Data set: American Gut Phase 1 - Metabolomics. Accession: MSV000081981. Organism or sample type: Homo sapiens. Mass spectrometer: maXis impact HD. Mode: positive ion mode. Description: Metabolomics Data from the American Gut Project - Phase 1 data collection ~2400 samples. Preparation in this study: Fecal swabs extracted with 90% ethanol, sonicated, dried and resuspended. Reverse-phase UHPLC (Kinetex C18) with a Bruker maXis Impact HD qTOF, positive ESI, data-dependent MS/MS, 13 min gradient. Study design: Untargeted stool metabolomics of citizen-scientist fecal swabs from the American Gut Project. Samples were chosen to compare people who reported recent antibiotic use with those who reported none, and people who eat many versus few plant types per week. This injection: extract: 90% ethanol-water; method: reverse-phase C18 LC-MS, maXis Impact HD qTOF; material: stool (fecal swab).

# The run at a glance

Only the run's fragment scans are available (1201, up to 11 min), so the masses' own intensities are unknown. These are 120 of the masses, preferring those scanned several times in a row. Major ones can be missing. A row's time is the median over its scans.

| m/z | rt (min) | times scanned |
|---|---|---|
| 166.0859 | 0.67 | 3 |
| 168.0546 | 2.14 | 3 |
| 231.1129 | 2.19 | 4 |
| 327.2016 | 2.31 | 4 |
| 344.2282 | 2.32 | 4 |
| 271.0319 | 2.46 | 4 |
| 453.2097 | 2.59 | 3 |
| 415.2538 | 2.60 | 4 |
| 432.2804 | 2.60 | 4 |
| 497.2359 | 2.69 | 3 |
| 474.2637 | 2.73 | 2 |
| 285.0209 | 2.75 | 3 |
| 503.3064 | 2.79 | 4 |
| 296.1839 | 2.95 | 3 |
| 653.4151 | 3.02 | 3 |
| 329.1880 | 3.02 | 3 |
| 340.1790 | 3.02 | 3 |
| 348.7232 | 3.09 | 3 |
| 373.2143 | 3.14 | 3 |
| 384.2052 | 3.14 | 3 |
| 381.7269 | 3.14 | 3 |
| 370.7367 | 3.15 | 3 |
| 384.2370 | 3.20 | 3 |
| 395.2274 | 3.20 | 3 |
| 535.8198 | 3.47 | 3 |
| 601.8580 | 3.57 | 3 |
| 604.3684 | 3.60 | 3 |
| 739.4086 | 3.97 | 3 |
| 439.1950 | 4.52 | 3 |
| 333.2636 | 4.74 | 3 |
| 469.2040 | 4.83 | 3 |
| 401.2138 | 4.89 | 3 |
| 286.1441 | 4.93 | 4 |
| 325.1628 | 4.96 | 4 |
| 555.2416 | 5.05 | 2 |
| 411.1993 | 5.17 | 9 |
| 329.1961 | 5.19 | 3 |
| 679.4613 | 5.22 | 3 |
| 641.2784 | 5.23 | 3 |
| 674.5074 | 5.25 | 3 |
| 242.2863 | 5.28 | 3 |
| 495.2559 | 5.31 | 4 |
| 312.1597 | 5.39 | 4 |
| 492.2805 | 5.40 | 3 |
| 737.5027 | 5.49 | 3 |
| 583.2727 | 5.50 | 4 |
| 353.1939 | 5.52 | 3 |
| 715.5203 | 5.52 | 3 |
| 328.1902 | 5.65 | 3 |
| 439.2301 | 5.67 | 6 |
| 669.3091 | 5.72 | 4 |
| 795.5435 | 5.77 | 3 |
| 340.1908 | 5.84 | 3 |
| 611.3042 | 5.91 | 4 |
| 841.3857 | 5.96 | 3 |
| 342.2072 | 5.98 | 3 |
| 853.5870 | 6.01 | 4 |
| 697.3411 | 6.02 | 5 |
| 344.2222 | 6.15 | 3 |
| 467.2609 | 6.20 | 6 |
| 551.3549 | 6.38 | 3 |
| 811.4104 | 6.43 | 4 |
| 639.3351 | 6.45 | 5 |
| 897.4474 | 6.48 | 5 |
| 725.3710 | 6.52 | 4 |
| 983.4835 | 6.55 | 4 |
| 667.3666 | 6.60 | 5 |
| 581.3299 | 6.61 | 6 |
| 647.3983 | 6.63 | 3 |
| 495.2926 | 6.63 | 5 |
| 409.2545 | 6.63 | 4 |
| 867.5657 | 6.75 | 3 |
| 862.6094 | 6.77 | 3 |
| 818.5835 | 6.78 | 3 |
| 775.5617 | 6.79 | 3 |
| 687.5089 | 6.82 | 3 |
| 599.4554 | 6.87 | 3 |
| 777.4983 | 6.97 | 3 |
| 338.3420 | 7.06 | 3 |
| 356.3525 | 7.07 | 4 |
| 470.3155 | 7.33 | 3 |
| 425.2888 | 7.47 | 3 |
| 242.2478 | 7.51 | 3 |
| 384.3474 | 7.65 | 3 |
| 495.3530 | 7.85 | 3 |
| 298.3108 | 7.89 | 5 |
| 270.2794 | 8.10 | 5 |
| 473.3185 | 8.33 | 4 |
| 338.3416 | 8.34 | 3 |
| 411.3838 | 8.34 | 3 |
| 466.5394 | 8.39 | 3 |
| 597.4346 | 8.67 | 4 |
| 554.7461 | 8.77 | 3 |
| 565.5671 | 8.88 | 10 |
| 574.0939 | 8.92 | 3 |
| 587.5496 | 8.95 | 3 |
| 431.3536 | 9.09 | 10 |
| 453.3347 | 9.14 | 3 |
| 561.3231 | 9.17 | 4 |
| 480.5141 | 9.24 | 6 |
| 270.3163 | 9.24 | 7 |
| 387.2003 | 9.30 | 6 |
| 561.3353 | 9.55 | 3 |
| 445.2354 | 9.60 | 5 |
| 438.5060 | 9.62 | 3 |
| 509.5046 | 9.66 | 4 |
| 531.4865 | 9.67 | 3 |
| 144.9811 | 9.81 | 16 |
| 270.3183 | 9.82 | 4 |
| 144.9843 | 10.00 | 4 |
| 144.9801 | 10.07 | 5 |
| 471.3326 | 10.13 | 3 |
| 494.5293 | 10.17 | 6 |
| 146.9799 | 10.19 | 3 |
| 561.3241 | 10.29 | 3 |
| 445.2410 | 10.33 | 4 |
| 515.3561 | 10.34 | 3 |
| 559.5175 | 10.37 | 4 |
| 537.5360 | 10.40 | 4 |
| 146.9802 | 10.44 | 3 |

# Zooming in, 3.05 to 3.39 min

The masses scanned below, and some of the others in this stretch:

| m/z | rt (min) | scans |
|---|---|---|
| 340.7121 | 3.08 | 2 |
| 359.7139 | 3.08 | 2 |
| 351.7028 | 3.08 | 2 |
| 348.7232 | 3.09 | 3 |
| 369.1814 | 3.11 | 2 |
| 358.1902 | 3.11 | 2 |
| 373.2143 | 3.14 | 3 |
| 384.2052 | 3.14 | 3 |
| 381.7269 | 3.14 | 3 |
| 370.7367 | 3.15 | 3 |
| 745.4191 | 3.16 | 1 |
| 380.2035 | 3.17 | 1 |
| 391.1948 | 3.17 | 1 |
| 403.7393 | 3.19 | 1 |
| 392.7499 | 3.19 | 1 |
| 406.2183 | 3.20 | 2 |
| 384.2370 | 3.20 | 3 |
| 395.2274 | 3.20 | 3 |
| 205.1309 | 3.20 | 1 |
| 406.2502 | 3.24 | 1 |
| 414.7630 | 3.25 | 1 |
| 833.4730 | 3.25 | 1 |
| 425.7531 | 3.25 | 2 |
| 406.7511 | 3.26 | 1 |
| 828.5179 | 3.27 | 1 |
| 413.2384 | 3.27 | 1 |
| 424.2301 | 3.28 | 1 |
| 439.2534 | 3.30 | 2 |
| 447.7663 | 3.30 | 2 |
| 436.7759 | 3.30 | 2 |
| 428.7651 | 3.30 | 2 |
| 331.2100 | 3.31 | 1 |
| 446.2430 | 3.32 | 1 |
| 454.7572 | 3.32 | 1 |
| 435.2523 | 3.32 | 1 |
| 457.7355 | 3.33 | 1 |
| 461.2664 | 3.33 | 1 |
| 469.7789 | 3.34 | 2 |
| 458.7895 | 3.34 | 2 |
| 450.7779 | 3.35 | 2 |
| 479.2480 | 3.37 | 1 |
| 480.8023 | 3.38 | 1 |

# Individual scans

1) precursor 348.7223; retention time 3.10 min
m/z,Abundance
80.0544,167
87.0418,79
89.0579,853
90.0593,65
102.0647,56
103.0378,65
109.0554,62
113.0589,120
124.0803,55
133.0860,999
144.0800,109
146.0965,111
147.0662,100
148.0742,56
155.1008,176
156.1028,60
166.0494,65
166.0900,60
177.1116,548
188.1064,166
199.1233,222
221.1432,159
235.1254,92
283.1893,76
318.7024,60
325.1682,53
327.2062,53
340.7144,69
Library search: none. Formula: undetermined. Fragments with one fitting formula: 146.0965 C10H12N+, 144.0800 C10H10N+, 133.0860 C6H13O3+, 103.0378 C4H7O3+. Possible markers: 133.0860 (polyethylene glycol unit).

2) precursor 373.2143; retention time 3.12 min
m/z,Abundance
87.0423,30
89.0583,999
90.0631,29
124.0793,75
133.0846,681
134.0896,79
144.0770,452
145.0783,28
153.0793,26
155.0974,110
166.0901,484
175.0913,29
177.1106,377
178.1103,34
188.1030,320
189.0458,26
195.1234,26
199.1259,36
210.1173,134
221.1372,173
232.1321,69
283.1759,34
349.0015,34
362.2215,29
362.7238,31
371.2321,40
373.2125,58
Reads as magnesium adduct ion (MgC11H33N4O8+).

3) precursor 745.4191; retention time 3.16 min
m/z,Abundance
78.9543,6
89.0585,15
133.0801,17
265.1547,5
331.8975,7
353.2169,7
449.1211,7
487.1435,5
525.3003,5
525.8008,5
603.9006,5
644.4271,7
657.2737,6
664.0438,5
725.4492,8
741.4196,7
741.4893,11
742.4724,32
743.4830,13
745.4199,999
Best ion formula, uncertain: C32H66NaO17+. This scan alone may not settle the call.

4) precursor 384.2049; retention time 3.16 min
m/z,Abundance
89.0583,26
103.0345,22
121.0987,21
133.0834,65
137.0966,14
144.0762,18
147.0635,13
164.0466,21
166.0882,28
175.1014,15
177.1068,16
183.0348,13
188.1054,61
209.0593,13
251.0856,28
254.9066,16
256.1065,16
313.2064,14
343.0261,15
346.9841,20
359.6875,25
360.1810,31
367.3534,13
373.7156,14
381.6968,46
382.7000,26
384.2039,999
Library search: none. Formula: undetermined. Fragments with one fitting formula: 144.0762 C5H10N3O2+, 137.0966 C9H13O+.

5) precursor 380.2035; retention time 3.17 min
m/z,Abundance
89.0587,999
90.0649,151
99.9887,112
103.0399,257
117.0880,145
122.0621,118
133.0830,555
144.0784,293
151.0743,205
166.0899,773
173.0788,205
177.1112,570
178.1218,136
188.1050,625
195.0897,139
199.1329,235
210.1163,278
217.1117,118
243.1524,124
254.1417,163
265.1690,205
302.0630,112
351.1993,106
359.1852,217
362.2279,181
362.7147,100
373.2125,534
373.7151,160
Reads as magnesium adduct ion (MgC17H30N3O5+).

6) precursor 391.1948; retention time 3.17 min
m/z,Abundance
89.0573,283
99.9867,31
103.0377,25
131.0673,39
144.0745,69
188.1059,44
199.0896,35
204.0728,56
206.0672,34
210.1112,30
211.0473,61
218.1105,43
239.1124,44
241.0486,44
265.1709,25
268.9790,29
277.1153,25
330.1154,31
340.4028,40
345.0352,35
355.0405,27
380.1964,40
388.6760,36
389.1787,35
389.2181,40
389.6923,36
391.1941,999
Best ion formula, uncertain: C16H32NaO9+. This ion alone may not settle the call.

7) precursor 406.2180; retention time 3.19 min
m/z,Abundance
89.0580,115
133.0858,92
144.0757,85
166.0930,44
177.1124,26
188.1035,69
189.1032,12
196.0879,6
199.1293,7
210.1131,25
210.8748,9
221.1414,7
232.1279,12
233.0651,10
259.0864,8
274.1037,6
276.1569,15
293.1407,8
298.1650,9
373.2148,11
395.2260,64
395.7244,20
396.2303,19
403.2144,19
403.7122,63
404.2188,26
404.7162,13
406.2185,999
Reads as magnesium adduct ion (MgC16H35N4O4Cl+).

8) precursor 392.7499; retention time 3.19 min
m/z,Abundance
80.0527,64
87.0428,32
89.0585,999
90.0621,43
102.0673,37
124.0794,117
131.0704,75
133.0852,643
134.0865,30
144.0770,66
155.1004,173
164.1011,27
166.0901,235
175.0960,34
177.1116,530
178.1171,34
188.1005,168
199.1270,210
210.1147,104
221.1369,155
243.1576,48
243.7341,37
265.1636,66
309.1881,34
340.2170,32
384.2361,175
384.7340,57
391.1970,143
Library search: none. Formula: undetermined. Fragments with one fitting formula: 131.0704 C6H11O3+, 89.0585 C4H9O2+. Possible markers: 89.0585 (polyethylene glycol unit).

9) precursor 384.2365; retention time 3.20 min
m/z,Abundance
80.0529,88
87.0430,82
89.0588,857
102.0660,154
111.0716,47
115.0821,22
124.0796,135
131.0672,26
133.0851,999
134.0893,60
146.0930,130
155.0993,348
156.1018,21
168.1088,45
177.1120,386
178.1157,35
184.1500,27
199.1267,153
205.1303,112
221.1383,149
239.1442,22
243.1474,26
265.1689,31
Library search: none. Formula: undetermined. Fragments with one fitting formula: 89.0588 C4H9O2+, 87.0430 C4H7O2+. Possible markers: 89.0588 (polyethylene glycol unit).

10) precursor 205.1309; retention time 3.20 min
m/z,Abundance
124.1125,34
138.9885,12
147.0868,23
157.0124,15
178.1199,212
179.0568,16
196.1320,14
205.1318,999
The ion is C10H18N2NaO+. This scan alone may not settle the call.
Peak formulas, by exact mass: 205.1318 precursor; 178.1199 C9H17NNaO+ (loss of HCN); 124.1125 C8H14N+ (loss of C2H4NNaO)

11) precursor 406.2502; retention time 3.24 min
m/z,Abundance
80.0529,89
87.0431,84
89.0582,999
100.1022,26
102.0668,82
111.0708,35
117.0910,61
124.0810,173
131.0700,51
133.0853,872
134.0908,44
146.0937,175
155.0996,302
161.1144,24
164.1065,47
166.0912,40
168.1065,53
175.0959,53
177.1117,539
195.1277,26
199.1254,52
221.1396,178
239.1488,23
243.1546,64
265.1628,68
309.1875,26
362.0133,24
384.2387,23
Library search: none. Formula: undetermined. Fragments with one fitting formula: 117.0910 C6H13O2+, 87.0431 C4H7O2+.

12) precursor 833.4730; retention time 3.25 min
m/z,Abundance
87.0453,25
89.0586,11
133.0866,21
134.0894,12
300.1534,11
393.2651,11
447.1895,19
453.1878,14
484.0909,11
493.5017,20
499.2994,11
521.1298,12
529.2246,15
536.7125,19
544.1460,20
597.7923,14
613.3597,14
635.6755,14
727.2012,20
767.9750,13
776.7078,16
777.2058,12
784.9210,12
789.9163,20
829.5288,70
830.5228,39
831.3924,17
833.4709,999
Best ion formula, uncertain: C36H74NaO19+. This ion alone may not settle the call.

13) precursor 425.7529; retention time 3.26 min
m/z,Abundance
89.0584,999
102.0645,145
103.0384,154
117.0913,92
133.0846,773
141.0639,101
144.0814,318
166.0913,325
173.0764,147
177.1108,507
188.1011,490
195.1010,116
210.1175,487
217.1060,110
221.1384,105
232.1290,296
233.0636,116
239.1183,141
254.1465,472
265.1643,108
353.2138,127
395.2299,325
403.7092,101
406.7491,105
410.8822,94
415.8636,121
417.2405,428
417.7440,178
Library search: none. Formula: undetermined. Fragments with one fitting formula: 144.0814 C10H10N+, 117.0913 C6H13O2+, 103.0384 C4H7O3+.

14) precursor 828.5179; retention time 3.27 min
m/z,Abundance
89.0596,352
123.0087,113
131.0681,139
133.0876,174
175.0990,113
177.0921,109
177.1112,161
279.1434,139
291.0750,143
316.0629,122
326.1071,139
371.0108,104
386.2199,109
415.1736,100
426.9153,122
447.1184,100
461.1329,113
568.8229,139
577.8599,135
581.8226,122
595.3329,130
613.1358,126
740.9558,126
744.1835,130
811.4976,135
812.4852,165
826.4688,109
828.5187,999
Best ion formula, uncertain: C36H78NO19+.

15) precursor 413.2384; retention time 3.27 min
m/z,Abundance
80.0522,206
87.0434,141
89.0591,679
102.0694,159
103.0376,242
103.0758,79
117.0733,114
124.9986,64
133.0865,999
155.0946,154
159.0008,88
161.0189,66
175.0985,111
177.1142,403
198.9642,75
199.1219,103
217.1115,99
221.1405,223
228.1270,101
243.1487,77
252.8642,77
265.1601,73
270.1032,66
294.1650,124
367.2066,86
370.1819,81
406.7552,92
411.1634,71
Reads as magnesium adduct ion (MgC15H39N3O6S+).

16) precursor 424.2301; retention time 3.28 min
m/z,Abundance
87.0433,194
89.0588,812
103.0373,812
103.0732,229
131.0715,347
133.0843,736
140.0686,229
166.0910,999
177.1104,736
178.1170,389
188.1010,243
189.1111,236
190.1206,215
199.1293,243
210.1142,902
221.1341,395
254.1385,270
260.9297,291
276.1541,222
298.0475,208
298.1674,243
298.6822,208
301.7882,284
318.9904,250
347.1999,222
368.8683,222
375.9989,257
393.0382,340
Best ion formula, uncertain: C22H34NO7+. This scan alone may not settle the call. Much of the strong signal is not assigned to this ion.

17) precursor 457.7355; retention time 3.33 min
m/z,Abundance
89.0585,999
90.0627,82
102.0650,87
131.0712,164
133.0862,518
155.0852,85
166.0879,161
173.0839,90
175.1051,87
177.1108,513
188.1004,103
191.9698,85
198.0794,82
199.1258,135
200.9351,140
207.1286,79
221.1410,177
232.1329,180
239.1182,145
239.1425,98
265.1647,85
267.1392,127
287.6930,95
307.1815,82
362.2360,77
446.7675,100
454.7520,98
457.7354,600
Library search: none. Formula: undetermined. Fragments with one fitting formula: 155.0852 C12H11+, 133.0862 C6H13O3+, 89.0585 C4H9O2+. Possible markers: 133.0862 (polyethylene glycol unit), 89.0585 (polyethylene glycol unit).

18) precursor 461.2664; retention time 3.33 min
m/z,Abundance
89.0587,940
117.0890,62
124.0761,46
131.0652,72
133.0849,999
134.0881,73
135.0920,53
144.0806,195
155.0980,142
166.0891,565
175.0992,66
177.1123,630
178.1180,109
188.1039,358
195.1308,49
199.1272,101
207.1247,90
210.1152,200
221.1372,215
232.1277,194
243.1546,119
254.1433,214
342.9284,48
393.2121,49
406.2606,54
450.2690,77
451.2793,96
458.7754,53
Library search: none. Formula: undetermined. Fragments with one fitting formula: 144.0806 C10H10N+, 89.0587 C4H9O2+. Possible markers: 89.0587 (polyethylene glycol unit).

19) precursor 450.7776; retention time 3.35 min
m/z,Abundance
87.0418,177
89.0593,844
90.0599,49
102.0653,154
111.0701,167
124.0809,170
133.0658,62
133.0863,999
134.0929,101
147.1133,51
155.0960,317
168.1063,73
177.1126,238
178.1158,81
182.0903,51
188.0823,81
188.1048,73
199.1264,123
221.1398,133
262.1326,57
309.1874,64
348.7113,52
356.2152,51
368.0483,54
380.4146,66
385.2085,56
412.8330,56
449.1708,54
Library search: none. Formula: undetermined. Fragments with one fitting formula: 133.0863 C6H13O3+, 102.0653 C3H8N3O+, 89.0593 C4H9O2+. Possible markers: 133.0863 (polyethylene glycol unit), 89.0593 (polyethylene glycol unit).

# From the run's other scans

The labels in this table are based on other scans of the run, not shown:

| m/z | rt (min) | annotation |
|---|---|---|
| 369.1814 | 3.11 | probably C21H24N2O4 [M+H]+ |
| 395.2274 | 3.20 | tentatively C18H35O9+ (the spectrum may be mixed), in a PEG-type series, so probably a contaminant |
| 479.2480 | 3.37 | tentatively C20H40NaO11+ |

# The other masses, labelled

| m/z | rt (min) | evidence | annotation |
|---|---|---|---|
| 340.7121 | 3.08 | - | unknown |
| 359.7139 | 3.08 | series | likely a PEG-type polymer or detergent, one of a series with steps of C2H4O |
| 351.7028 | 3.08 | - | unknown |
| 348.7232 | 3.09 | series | likely a PEG-type polymer or detergent, one of a series with steps of C2H4O |
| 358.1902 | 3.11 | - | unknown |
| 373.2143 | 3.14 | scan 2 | probably a magnesium adduct ion, in a PEG-type series, so probably a contaminant |
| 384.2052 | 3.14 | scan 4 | unknown |
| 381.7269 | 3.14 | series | likely a PEG-type polymer or detergent, one of a series with steps of C2H4O |
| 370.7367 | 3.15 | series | likely a PEG-type polymer or detergent, one of a series with steps of C2H4O |
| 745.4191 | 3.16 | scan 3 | tentatively C32H66NaO17+ |
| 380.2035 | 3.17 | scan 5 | probably a magnesium adduct ion |
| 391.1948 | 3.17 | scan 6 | tentatively C16H32NaO9+ |
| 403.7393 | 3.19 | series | likely a PEG-type polymer or detergent, one of a series with steps of C2H4O |
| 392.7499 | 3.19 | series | likely a PEG-type polymer or detergent, one of a series with steps of C2H4O |
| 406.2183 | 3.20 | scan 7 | probably a magnesium adduct ion |
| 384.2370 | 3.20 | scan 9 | unknown |
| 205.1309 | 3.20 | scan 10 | probably C10H18N2NaO+ |
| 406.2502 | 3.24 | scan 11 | unknown |
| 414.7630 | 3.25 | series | likely a PEG-type polymer or detergent, one of a series with steps of C2H4O |
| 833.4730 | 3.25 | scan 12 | tentatively C36H74NaO19+ |
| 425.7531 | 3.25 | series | likely a PEG-type polymer or detergent, one of a series with steps of C2H4O |
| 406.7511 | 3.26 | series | likely a PEG-type polymer or detergent, one of a series with steps of C2H4O |
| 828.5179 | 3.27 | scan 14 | tentatively C36H78NO19+ |
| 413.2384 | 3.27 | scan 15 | probably a magnesium adduct ion |
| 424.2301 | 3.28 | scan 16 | tentatively C22H34NO7+ (the spectrum may be mixed) |
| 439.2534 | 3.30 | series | likely a PEG-type polymer or detergent, one of a series with steps of C2H4O |
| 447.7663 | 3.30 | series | likely a PEG-type polymer or detergent, one of a series with steps of C2H4O |
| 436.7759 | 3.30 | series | likely a PEG-type polymer or detergent, one of a series with steps of C2H4O |
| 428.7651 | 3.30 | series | likely a PEG-type polymer or detergent, one of a series with steps of C2H4O |
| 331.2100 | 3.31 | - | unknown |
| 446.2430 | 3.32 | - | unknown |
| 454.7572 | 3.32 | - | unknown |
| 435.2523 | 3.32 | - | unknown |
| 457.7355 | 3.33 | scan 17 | unknown |
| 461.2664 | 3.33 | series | likely a PEG-type polymer or detergent, one of a series with steps of C2H4O |
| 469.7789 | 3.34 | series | likely a PEG-type polymer or detergent, one of a series with steps of C2H4O |
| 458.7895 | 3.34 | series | likely a PEG-type polymer or detergent, one of a series with steps of C2H4O |
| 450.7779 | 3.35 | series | likely a PEG-type polymer or detergent, one of a series with steps of C2H4O |
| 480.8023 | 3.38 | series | likely a PEG-type polymer or detergent, one of a series with steps of C2H4O |